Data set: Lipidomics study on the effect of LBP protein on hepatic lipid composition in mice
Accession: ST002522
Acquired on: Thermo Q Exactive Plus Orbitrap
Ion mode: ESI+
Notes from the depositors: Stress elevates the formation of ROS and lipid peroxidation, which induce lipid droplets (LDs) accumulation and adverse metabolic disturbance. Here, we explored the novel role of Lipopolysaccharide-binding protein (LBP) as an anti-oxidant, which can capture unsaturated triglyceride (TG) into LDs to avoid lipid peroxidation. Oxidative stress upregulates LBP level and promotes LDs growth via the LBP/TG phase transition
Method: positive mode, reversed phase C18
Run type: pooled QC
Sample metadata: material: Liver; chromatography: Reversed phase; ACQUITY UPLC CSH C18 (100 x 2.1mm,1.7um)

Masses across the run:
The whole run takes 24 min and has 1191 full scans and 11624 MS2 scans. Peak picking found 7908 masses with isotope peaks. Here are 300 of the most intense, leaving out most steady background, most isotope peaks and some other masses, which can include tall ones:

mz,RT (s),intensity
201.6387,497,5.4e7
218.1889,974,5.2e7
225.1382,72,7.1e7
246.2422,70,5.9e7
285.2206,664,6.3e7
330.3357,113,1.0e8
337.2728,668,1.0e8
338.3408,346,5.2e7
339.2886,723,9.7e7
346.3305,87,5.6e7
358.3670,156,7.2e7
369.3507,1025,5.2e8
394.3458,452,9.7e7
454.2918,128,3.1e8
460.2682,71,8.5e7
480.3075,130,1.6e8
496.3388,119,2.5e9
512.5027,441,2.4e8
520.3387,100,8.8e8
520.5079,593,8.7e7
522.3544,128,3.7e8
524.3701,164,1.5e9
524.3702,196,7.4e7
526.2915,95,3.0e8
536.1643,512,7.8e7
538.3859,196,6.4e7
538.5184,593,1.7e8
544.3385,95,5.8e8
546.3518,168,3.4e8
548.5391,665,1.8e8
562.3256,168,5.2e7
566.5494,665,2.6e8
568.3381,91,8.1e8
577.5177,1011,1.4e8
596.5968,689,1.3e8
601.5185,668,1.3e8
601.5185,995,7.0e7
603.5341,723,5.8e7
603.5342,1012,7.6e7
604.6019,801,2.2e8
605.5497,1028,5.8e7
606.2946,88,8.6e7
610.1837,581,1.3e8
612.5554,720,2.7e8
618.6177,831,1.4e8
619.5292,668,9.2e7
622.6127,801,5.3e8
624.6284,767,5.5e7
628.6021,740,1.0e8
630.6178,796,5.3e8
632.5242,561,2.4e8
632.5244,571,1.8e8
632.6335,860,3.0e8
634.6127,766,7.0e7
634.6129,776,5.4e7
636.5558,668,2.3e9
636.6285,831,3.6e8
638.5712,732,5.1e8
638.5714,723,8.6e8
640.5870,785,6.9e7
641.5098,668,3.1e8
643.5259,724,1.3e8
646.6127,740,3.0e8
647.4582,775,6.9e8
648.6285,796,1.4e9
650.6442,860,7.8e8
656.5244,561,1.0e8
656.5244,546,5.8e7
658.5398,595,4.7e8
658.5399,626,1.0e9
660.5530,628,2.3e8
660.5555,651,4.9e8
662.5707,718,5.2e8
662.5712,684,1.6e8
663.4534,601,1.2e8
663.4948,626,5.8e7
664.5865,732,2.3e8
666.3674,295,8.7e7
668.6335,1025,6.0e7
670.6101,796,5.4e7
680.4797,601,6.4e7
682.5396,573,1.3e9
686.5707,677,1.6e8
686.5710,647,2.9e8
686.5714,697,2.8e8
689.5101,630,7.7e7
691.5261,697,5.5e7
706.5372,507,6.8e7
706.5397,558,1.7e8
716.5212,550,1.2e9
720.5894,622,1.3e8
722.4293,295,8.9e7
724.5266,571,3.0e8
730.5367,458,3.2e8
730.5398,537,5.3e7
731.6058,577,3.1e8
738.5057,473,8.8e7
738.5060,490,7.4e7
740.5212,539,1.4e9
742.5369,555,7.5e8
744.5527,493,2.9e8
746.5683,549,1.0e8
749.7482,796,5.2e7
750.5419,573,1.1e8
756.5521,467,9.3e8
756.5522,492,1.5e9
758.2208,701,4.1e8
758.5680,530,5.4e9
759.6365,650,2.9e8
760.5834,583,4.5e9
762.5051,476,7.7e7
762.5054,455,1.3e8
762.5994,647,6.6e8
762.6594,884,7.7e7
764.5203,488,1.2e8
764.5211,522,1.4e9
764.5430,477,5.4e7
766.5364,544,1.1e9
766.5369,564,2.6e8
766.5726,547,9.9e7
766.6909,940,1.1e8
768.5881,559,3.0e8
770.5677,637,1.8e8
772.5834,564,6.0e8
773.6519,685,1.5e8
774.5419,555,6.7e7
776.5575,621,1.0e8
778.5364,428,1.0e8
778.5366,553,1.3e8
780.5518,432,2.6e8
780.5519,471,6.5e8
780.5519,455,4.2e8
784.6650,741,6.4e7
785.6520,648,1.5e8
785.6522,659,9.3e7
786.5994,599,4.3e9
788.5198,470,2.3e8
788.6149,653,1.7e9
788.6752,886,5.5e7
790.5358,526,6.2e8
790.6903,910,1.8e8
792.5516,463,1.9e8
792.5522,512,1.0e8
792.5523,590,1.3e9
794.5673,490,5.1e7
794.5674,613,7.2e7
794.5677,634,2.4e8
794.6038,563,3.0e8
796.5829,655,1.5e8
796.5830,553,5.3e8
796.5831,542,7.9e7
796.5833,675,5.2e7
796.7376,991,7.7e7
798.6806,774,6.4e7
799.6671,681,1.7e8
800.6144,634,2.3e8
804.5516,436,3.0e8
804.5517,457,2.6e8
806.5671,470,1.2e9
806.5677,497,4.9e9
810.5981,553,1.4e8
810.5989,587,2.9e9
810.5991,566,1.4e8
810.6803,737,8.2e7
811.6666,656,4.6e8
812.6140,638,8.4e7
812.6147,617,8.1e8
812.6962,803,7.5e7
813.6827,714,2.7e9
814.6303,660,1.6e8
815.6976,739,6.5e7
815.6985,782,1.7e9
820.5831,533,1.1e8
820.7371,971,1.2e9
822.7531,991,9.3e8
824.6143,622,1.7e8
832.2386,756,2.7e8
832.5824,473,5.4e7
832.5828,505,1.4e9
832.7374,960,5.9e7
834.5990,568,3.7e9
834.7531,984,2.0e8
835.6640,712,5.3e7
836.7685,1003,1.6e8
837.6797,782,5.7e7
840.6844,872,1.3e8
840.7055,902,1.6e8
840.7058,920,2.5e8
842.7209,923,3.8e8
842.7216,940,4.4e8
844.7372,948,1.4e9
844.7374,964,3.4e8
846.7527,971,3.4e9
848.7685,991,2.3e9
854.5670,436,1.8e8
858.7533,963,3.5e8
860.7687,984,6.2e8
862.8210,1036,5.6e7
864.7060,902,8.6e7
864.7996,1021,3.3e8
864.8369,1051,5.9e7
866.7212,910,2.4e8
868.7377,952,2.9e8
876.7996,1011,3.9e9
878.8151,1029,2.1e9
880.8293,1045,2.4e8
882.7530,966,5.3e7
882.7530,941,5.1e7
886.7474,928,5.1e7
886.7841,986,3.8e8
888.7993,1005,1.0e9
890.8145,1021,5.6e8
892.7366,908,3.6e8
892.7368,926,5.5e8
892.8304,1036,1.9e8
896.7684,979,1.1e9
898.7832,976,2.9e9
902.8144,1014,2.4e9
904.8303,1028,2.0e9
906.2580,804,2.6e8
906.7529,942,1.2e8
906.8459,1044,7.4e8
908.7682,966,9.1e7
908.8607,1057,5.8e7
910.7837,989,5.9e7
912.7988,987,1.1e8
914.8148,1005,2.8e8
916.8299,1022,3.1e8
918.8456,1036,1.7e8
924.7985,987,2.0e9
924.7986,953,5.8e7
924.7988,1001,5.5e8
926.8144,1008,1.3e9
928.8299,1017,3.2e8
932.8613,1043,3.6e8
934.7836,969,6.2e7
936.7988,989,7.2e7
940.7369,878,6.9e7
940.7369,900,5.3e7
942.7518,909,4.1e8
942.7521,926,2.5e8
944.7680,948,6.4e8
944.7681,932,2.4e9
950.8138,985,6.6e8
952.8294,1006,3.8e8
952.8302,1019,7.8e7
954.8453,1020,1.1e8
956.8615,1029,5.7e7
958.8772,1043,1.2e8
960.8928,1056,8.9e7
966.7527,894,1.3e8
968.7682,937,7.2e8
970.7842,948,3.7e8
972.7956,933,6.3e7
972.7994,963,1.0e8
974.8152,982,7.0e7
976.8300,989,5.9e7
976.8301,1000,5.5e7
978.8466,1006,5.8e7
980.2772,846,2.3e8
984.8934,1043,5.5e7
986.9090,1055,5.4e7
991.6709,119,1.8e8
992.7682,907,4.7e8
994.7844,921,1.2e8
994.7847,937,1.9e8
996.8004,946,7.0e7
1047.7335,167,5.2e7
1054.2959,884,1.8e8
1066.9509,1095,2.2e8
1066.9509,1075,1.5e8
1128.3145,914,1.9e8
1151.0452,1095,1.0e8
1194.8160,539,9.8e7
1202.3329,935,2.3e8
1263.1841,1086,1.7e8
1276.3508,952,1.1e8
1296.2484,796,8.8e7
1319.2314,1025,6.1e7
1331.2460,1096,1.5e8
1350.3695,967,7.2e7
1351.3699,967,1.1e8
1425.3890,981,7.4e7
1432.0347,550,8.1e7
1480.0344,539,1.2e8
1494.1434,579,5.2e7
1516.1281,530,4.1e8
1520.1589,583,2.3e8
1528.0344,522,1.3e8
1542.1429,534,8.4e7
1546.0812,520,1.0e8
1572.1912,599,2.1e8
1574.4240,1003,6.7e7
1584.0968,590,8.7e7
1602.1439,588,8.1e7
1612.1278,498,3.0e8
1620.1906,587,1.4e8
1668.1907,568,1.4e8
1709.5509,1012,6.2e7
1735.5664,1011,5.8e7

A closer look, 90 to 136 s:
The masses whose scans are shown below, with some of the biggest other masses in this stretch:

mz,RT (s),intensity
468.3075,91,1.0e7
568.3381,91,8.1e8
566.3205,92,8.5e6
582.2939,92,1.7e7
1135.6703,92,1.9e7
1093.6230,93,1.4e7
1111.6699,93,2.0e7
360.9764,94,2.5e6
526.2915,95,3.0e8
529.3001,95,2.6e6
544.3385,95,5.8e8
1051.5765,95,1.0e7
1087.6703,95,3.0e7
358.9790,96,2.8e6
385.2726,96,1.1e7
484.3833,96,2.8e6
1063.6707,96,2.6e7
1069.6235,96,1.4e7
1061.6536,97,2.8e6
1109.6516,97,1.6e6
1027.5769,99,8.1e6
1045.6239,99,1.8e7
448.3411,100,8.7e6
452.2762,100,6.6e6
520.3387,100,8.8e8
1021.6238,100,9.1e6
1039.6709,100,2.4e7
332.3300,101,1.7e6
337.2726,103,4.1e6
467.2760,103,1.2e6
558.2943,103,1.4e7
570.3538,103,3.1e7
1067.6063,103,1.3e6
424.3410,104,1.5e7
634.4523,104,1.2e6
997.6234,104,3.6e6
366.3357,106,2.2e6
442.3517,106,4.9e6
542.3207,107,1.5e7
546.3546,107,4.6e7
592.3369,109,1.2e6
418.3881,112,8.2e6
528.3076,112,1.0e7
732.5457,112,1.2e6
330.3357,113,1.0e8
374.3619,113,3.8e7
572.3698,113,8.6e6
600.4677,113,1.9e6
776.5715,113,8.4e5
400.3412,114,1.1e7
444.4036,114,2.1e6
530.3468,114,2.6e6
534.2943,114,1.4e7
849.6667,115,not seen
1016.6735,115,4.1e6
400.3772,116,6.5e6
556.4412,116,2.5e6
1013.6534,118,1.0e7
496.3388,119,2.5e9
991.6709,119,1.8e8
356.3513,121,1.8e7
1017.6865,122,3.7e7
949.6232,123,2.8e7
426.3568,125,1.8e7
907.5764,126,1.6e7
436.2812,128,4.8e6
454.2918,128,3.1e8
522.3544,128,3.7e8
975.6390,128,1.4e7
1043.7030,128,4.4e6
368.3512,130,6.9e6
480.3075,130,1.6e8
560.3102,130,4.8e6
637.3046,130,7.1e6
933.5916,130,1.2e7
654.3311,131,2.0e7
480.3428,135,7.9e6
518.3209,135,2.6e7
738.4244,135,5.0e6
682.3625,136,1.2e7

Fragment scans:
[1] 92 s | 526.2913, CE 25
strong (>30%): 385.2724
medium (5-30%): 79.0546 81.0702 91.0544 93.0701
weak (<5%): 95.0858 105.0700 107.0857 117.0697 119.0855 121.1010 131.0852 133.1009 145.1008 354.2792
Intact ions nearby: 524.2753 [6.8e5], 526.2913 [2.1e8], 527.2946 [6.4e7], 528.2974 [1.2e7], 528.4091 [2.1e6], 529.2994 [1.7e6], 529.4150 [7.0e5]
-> Fragments are those of a lysophosphatidylethanolamine. Mass fits LPE 22:6, C27H44NO7P, as [M+H]+.
Fragment ions: 79.0546 C6H7+; 81.0702 C6H9+; 91.0544 C7H7+; 93.0701 C7H9+; 95.0858 C7H11+; 105.0700 C8H9+; 119.0855 C9H11+

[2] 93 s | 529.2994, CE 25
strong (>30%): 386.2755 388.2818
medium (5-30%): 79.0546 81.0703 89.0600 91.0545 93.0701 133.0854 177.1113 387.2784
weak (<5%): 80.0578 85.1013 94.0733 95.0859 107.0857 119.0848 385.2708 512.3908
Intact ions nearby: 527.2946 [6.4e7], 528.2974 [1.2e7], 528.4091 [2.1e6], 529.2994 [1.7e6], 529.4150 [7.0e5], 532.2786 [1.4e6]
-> Losses from the precursor: C2H8NO4P to 388.2818. Low-mass fragments fit 93.0701 C7H9+, 91.0545 C7H7+, 89.0600 C4H9O2+, 81.0703 C6H9+, 79.0546 C6H7+. Formula: undetermined. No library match.

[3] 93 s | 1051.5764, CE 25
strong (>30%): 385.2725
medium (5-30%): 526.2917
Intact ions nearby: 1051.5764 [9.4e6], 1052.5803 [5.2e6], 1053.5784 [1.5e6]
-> Comes out with scan 1, and together they fit one molecule, C27H44NO7P, as [M+H]+ there and [2M+H]+ here. The ion is then C54H89N2O14P2+.
Fragment ions: 385.2725 C18H42O6P+

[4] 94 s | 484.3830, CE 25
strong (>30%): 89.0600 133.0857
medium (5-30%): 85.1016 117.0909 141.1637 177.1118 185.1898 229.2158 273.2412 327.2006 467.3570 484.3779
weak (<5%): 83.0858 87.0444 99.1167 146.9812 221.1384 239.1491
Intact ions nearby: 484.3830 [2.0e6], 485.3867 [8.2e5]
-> [M+NH4]+ of C24H50O8; a weak lead is CCCCCCCCCCOCCOCCOCCOCCOCCOCCOCCO or something close to it. (p = 0.65).
Fragment ions: 85.1016 C6H13+; 89.0600 C4H9O2+; 117.0909 C6H13O2+; 133.0857 C6H13O3+; 141.1637 C10H21+; 177.1118 C8H17O4+; 185.1898 C12H25O+; 221.1384 C10H21O5+; 229.2158 C14H29O2+; 327.2006 C14H31O8+ (loss of C10H23N); 467.3570 C24H51O8+ (loss of NH3)

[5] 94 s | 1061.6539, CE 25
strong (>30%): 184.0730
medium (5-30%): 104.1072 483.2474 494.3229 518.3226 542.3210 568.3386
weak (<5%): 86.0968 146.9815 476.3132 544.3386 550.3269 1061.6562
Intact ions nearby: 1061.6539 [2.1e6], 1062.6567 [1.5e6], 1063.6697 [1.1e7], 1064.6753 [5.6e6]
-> Best ion formula, uncertain: C52H100N2NaO14P2+. (p = 0.57).
Fragment ions: 86.0968 C5H12N+; 104.1072 C5H14NO+; 146.9815 C2H5NaO4P+; 518.3226 C24H50NNaO7P+; 1061.6562 C52H100N2NaO14P2+ precursor

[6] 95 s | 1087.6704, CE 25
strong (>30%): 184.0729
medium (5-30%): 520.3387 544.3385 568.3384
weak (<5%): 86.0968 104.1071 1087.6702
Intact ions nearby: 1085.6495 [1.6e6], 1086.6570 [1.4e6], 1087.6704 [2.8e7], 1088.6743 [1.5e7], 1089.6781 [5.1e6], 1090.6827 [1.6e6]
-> Best ion formula, uncertain: C56H101N2O14P2+. (p = 0.59).
Fragment ions: 104.1071 C5H14NO+; 184.0729 C5H15NO4P+; 1087.6702 C56H101N2O14P2+ precursor

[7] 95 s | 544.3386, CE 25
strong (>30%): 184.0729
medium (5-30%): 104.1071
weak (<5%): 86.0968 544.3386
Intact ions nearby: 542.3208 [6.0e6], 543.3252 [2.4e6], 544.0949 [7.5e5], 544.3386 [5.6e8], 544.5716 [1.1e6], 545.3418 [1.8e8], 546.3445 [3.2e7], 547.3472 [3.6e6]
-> [M+H]+ of LPC 20:4, C28H50NO7P (rule-based lipid annotation). The chain is known only by its carbons and double bonds.
Fragment ions: 104.1071 C5H14NO+; 184.0729 C5H15NO4P+; 544.3386 C28H51NO7P+ precursor

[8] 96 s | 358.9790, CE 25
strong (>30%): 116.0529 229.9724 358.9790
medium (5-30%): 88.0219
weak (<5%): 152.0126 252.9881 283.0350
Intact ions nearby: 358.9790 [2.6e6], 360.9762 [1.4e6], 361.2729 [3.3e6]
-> Probably not a sample metabolite as such: aluminium adduct ion, AlC15H8O7S+. (p = 0.62)

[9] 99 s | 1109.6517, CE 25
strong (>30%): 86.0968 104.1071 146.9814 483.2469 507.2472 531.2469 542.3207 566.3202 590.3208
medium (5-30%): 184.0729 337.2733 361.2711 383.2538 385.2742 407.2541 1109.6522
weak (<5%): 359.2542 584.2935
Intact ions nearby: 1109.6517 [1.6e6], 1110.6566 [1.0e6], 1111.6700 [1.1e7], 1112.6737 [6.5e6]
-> Elutes with scan 7, and together they fit one molecule, C28H50NO7P, as [M+H]+ there and [2M+Na]+ here. That would make the ion C56H100N2NaO14P2+.
Fragment ions: 86.0968 C5H12N+; 104.1071 C5H14NO+; 359.2542 C18H35N2O5+; 1109.6522 C56H100N2NaO14P2+ precursor

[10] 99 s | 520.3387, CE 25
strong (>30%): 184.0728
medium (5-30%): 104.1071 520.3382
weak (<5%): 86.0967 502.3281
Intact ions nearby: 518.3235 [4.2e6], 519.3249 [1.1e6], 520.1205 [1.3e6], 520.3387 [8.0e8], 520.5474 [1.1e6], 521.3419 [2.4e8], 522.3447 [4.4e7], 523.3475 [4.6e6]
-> [M+H]+ of LPC 18:2, C26H50NO7P (rule-based lipid annotation).
Fragment ions: 104.1071 C5H14NO+; 184.0728 C5H15NO4P+; 520.3382 C26H51NO7P+ precursor

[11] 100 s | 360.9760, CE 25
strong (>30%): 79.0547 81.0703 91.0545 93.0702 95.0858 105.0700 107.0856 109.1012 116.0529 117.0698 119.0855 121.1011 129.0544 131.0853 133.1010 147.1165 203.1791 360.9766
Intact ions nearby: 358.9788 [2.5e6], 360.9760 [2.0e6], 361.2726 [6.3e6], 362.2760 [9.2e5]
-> Low-mass fragments fit 147.1165 C11H15+, 133.1010 C10H13+, 131.0853 C10H11+, 121.1011 C9H13+, 119.0855 C9H11+, 117.0698 C9H9+, 109.1012 C8H13+, 107.0856 C8H11+, 105.0700 C8H9+, 95.0858 C7H11+, 93.0702 C7H9+, 91.0545 C7H7+, 81.0703 C6H9+, 79.0547 C6H7+. Formula: undetermined. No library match. The spectrum may be mixed.

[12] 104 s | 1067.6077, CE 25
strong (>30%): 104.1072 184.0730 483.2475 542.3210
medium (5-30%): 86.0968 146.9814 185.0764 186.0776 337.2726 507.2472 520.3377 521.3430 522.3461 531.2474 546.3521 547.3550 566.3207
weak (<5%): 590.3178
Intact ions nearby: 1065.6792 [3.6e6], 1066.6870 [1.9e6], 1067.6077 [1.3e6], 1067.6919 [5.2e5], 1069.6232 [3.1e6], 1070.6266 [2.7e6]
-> Low-mass fragments fit 104.1072 C5H14NO+, 86.0968 C5H12N+. Formula: undetermined. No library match.

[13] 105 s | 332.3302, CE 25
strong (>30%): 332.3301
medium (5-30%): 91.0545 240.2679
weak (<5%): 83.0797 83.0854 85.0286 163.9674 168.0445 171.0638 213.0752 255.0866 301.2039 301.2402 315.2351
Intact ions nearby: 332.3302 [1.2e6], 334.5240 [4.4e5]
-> Ion formula C23H42N+; adduct and structure open. A better scan would help confirm this.

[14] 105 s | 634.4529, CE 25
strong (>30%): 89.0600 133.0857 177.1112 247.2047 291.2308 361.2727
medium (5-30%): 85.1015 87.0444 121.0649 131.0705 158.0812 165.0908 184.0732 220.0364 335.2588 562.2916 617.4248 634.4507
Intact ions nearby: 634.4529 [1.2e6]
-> Tentatively Nonoxynol-9, CCCCCCCCCc1ccc(OCCOCCOCCOCCOCCOCCOCCOCCOCCO)cc1 (C33H60O10, [M+NH4]+). (p = 0.59).
Possible structures for C33H60O10 [M+NH4]+ (probability): Nonoxynol-9, CCCCCCCCCc1ccc(OCCOCCOCCOCCOCCOCCOCCOCCOCCO)cc1 0.59; CCC(C)CCC(CC)c1ccc(OCCOCCOCCOCCOCCOCCOCCOCCOCCO)cc1 0.06; CCC(C)CC(C)(CC)c1ccc(OCCOCCOCCOCCOCCOCCOCCOCCOCCO)cc1 0.05; CCCCCCCCCc1ccccc1OCCOCCOCCOCCOCCOCCOCCOCCOCCO 0.03; something else 0.27
Fragment ions: 85.1015 C6H13+; 87.0444 C4H7O2+; 89.0600 C4H9O2+; 121.0649 C8H9O+; 131.0705 C6H11O3+; 133.0857 C6H13O3+; 158.0812 C7H12NO3+; 165.0908 C10H13O2+; 220.0364 C11H8O5+•; 335.2588 C21H35O3+; 617.4248 C33H61O10+ (loss of NH3); 634.4507 C33H64NO10+ precursor

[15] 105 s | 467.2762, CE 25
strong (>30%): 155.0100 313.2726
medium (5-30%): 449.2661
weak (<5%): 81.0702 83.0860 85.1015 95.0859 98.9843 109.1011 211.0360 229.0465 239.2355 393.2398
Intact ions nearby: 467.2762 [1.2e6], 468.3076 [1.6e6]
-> Best ion formula, uncertain: C22H44O8P+.

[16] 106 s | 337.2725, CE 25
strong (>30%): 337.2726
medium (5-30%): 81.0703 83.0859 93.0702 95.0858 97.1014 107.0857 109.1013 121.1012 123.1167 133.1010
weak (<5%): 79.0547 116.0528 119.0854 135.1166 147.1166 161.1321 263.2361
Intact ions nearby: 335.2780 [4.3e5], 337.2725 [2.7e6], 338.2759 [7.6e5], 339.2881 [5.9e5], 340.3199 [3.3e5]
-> Likely formula C21H38O4 ([M+H-H2O]+, ion C21H37O3+). (p = 0.88).
Fragment ions: 79.0547 C6H7+; 81.0703 C6H9+; 83.0859 C6H11+; 93.0702 C7H9+; 95.0858 C7H11+; 97.1014 C7H13+; 107.0857 C8H11+; 109.1013 C8H13+; 119.0854 C9H11+; 121.1012 C9H13+; 123.1167 C9H15+; 133.1010 C10H13+; 135.1166 C10H15+; 147.1166 C11H15+ (loss of C10H22O3); 161.1321 C12H17+ (loss of C9H20O3); 337.2726 C21H37O3+ precursor

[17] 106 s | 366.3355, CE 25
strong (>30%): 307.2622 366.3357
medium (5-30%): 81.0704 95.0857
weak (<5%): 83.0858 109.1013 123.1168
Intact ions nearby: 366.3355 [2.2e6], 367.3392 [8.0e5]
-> Likely formula C23H44NO2 ([M]+, ion C23H44NO2+).

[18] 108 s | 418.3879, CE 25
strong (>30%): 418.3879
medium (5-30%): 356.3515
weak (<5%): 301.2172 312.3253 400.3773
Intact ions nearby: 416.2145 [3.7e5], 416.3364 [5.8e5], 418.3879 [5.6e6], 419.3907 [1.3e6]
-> Ion formula C24H52NO4+; adduct and structure open.

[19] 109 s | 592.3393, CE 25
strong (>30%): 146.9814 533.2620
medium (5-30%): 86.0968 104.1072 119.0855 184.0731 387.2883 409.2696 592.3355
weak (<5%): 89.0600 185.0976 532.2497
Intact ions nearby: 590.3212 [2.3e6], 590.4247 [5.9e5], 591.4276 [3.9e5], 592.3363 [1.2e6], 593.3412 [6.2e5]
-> Ion formula C30H52NNaO7P+; adduct and structure open.

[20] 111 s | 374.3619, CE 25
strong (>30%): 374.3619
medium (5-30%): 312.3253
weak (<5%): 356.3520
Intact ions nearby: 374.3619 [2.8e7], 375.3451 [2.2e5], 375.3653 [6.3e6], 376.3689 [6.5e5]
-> Ion formula C22H48NO3+; adduct and structure open.

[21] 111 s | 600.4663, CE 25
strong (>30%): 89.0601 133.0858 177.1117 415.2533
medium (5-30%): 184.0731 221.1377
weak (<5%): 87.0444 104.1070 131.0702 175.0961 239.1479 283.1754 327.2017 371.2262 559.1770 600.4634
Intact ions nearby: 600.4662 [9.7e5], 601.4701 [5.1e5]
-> [M+NH4]+ of C30H62O10; probably Polidocanol, CCCCCCCCCCCCOCCOCCOCCOCCOCCOCCOCCOCCOCCO or a near isomer. (p = 0.71).
Fragment ions: 87.0444 C4H7O2+; 89.0601 C4H9O2+; 133.0858 C6H13O3+; 177.1117 C8H17O4+; 415.2533 C18H39O10+ (loss of C12H27N); 600.4634 C30H66NO10+ precursor

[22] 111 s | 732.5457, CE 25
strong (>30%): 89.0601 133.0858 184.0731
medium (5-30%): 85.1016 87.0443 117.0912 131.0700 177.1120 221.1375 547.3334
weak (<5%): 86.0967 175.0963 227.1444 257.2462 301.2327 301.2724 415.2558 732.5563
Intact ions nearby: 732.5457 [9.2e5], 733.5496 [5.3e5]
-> Low-mass fragments fit 117.0912 C6H13O2+, 89.0601 C4H9O2+, 87.0443 C4H7O2+, 85.1016 C6H13+. Formula: undetermined. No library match.

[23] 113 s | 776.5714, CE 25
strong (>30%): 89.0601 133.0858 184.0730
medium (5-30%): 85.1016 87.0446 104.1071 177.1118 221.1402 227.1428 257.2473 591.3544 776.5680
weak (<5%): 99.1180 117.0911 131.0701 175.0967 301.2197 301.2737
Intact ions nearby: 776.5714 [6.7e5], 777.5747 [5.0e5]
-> Low-mass fragments fit 104.1071 C5H14NO+, 89.0601 C4H9O2+, 87.0446 C4H7O2+, 85.1016 C6H13+. Formula: undetermined. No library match.

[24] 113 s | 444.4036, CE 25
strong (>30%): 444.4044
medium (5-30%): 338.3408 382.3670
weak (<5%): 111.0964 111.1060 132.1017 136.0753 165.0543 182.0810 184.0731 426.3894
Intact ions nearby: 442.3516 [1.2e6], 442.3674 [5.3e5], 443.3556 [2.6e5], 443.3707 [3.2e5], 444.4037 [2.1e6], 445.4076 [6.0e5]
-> Best ion formula, uncertain: C26H54NO4+. A better scan would help confirm this.

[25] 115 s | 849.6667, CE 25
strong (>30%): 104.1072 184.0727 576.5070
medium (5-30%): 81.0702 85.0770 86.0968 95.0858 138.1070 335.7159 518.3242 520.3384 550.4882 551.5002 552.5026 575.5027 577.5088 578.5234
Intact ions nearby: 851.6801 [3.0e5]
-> Low-mass fragments fit 104.1072 C5H14NO+, 95.0858 C7H11+, 86.0968 C5H12N+, 81.0702 C6H9+. Formula: undetermined. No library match.

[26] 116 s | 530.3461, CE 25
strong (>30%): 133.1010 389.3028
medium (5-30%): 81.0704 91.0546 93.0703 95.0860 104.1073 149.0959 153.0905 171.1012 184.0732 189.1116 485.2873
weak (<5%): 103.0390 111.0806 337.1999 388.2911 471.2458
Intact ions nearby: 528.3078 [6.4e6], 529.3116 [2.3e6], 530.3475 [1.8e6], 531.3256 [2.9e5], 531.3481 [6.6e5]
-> Low-mass fragments fit 133.1010 C10H13+, 104.1073 C5H14NO+, 95.0860 C7H11+, 93.0703 C7H9+, 91.0546 C7H7+, 81.0704 C6H9+. Formula: undetermined. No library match.

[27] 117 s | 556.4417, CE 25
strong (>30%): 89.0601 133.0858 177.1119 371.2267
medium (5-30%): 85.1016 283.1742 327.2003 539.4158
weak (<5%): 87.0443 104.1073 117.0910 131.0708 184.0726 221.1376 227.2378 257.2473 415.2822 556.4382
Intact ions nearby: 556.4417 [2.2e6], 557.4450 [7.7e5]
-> [M+NH4]+ of C28H58O9; a weak lead is Octaethylene glycol monododecyl ether, CCCCCCCCCCCCOCCOCCOCCOCCOCCOCCOCCOCCO or something close to it. (p = 0.62). Likely class: Organooxygen compounds.
Fragment ions: 85.1016 C6H13+; 87.0443 C4H7O2+; 89.0601 C4H9O2+; 133.0858 C6H13O3+; 177.1119 C8H17O4+; 257.2473 C16H33O2+; 371.2267 C16H35O9+ (loss of C12H27N); 539.4158 C28H59O9+ (loss of NH3); 556.4382 C28H62NO9+ precursor

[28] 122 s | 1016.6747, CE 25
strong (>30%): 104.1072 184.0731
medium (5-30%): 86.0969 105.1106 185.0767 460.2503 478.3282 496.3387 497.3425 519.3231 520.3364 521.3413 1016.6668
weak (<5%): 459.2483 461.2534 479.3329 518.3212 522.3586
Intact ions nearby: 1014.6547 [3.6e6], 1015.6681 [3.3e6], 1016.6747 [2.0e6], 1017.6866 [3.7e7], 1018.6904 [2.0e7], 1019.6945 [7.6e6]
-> Low-mass fragments fit 104.1072 C5H14NO+, 86.0969 C5H12N+. Formula: undetermined. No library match.

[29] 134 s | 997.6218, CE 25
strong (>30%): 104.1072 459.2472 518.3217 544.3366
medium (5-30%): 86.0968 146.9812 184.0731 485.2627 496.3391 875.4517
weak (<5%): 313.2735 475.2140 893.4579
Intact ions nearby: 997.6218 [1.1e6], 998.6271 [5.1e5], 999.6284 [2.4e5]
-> Low-mass fragments fit 104.1072 C5H14NO+, 86.0968 C5H12N+. Formula: undetermined. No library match.

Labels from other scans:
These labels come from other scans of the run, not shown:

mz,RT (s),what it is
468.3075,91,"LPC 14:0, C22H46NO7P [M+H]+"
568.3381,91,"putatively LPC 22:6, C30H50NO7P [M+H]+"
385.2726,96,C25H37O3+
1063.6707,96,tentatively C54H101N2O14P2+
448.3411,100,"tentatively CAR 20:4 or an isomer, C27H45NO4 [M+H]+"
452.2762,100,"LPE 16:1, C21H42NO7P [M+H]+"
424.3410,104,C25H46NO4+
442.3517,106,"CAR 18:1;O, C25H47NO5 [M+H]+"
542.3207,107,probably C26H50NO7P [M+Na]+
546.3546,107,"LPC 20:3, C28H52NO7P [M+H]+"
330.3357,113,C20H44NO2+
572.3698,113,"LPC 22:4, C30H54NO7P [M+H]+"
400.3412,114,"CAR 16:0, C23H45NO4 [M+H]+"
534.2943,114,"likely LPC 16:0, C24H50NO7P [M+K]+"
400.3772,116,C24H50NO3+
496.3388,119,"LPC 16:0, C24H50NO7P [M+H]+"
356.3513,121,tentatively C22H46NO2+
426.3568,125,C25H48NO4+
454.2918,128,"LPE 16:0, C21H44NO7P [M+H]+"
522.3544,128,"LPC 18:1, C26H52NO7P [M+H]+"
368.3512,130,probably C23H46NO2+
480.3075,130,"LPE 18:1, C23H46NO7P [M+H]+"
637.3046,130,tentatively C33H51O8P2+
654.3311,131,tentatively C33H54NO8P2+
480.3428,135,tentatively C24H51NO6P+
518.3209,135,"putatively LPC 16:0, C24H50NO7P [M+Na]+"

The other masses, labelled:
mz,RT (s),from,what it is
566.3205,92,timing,probably [M+Na]+ of the molecule that gives 544.3385 (LPC 20:4)
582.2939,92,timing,probably [M+K]+ of the molecule that gives 544.3385 (LPC 20:4)
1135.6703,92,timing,probably [2M+H]+ of the molecule that gives 568.3381 (putatively LPC 22:6)
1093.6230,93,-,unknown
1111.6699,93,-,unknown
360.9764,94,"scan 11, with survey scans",probably an isotope peak of 358.9790
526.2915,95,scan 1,"LPE 22:6, C27H44NO7P [M+H]+"
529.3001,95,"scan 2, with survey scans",probably an isotope peak of 526.2915
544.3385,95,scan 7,"LPC 20:4, C28H50NO7P [M+H]+"
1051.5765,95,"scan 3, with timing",probably [2M+H]+ of the molecule that gives 526.2915 (LPE 22:6)
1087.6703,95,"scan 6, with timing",probably [2M+H]+ of the molecule that gives 544.3385 (LPC 20:4)
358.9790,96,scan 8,probably an aluminium adduct ion
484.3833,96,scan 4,"tentatively CCCCCCCCCCOCCOCCOCCOCCOCCOCCOCCO or an isomer, C24H50O8 [M+NH4]+, usually a lab contaminant"
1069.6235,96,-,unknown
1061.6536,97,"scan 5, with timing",probably [2M+Na]+ of the molecule that gives 520.3387 (LPC 18:2)
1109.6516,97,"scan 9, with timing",probably [2M+Na]+ of the molecule that gives 544.3385 (LPC 20:4)
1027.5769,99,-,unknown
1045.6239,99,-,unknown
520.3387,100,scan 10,"LPC 18:2, C26H50NO7P [M+H]+"
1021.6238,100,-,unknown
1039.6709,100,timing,probably [2M+H]+ of the molecule that gives 520.3387 (LPC 18:2)
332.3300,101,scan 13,probably C23H42N+
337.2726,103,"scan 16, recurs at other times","probably C21H38O4 [M+H-H2O]+ (perhaps background, or a peak's tail)"
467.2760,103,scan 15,tentatively C22H44O8P+
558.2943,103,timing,probably [M+K]+ of the molecule that gives 520.3387 (LPC 18:2)
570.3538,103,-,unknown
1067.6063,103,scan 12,unknown
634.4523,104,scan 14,"tentatively Nonoxynol-9, C33H60O10 [M+NH4]+, usually a lab contaminant"
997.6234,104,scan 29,unknown
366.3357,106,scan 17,probably C23H44NO2 [M]+
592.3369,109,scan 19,probably C30H52NNaO7P+
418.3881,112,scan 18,probably C24H52NO4+
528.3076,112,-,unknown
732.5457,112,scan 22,unknown
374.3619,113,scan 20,probably C22H48NO3+
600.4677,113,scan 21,"likely Polidocanol or an isomer, C30H62O10 [M+NH4]+, usually a lab contaminant"
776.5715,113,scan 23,unknown
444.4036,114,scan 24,tentatively C26H54NO4+
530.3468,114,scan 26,unknown
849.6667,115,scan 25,unknown
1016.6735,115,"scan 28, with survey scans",probably an isotope peak of 1015.6689
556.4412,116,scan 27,"tentatively Octaethylene glycol monododecyl ether or an isomer, C28H58O9 [M+NH4]+, usually a lab contaminant"
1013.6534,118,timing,probably [2M+Na]+ of the molecule that gives 496.3388 (LPC 16:0)
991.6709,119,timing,probably [2M+H]+ of the molecule that gives 496.3388 (LPC 16:0)
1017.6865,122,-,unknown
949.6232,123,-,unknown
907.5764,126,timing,probably [2M+H]+ of the molecule that gives 454.2918 (LPE 16:0)
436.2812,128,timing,probably [M+H-H2O]+ of the molecule that gives 454.2918 (LPE 16:0)
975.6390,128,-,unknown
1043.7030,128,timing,probably [2M+H]+ of the molecule that gives 522.3544 (LPC 18:1)
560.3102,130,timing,probably [M+K]+ of the molecule that gives 522.3544 (LPC 18:1)
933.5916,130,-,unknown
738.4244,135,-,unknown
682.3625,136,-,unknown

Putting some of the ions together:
- At 91 s, 2 masses probably come from one molecule, putatively LPC 22:6 (C30H50NO7P): 568.3381 [M+H]+ and 1135.6703 [2M+H]+.
- At 95 s, 5 masses probably come from one molecule, LPC 20:4 (C28H50NO7P): 544.3385 [M+H]+, 566.3205 [M+Na]+, 582.2939 [M+K]+, 1087.6703 [2M+H]+ and 1109.6516 [2M+Na]+.
- At 95 s, 2 masses probably come from one molecule, LPE 22:6 (C27H44NO7P): 526.2915 [M+H]+ and 1051.5765 [2M+H]+.
- At 100 s, 4 masses probably come from one molecule, LPC 18:2 (C26H50NO7P): 520.3387 [M+H]+, 558.2943 [M+K]+, 1039.6709 [2M+H]+ and 1061.6536 [2M+Na]+.
- At 119 s, 3 masses probably come from one molecule, LPC 16:0 (C24H50NO7P): 496.3388 [M+H]+, 991.6709 [2M+H]+ and 1013.6534 [2M+Na]+.
- At 128 s, 3 masses probably come from one molecule, LPC 18:1 (C26H52NO7P): 522.3544 [M+H]+, 560.3102 [M+K]+ and 1043.7030 [2M+H]+.
- At 128 s, 3 masses probably come from one molecule, LPE 16:0 (C21H44NO7P): 454.2918 [M+H]+, 436.2812 [M+H-H2O]+ and 907.5764 [2M+H]+.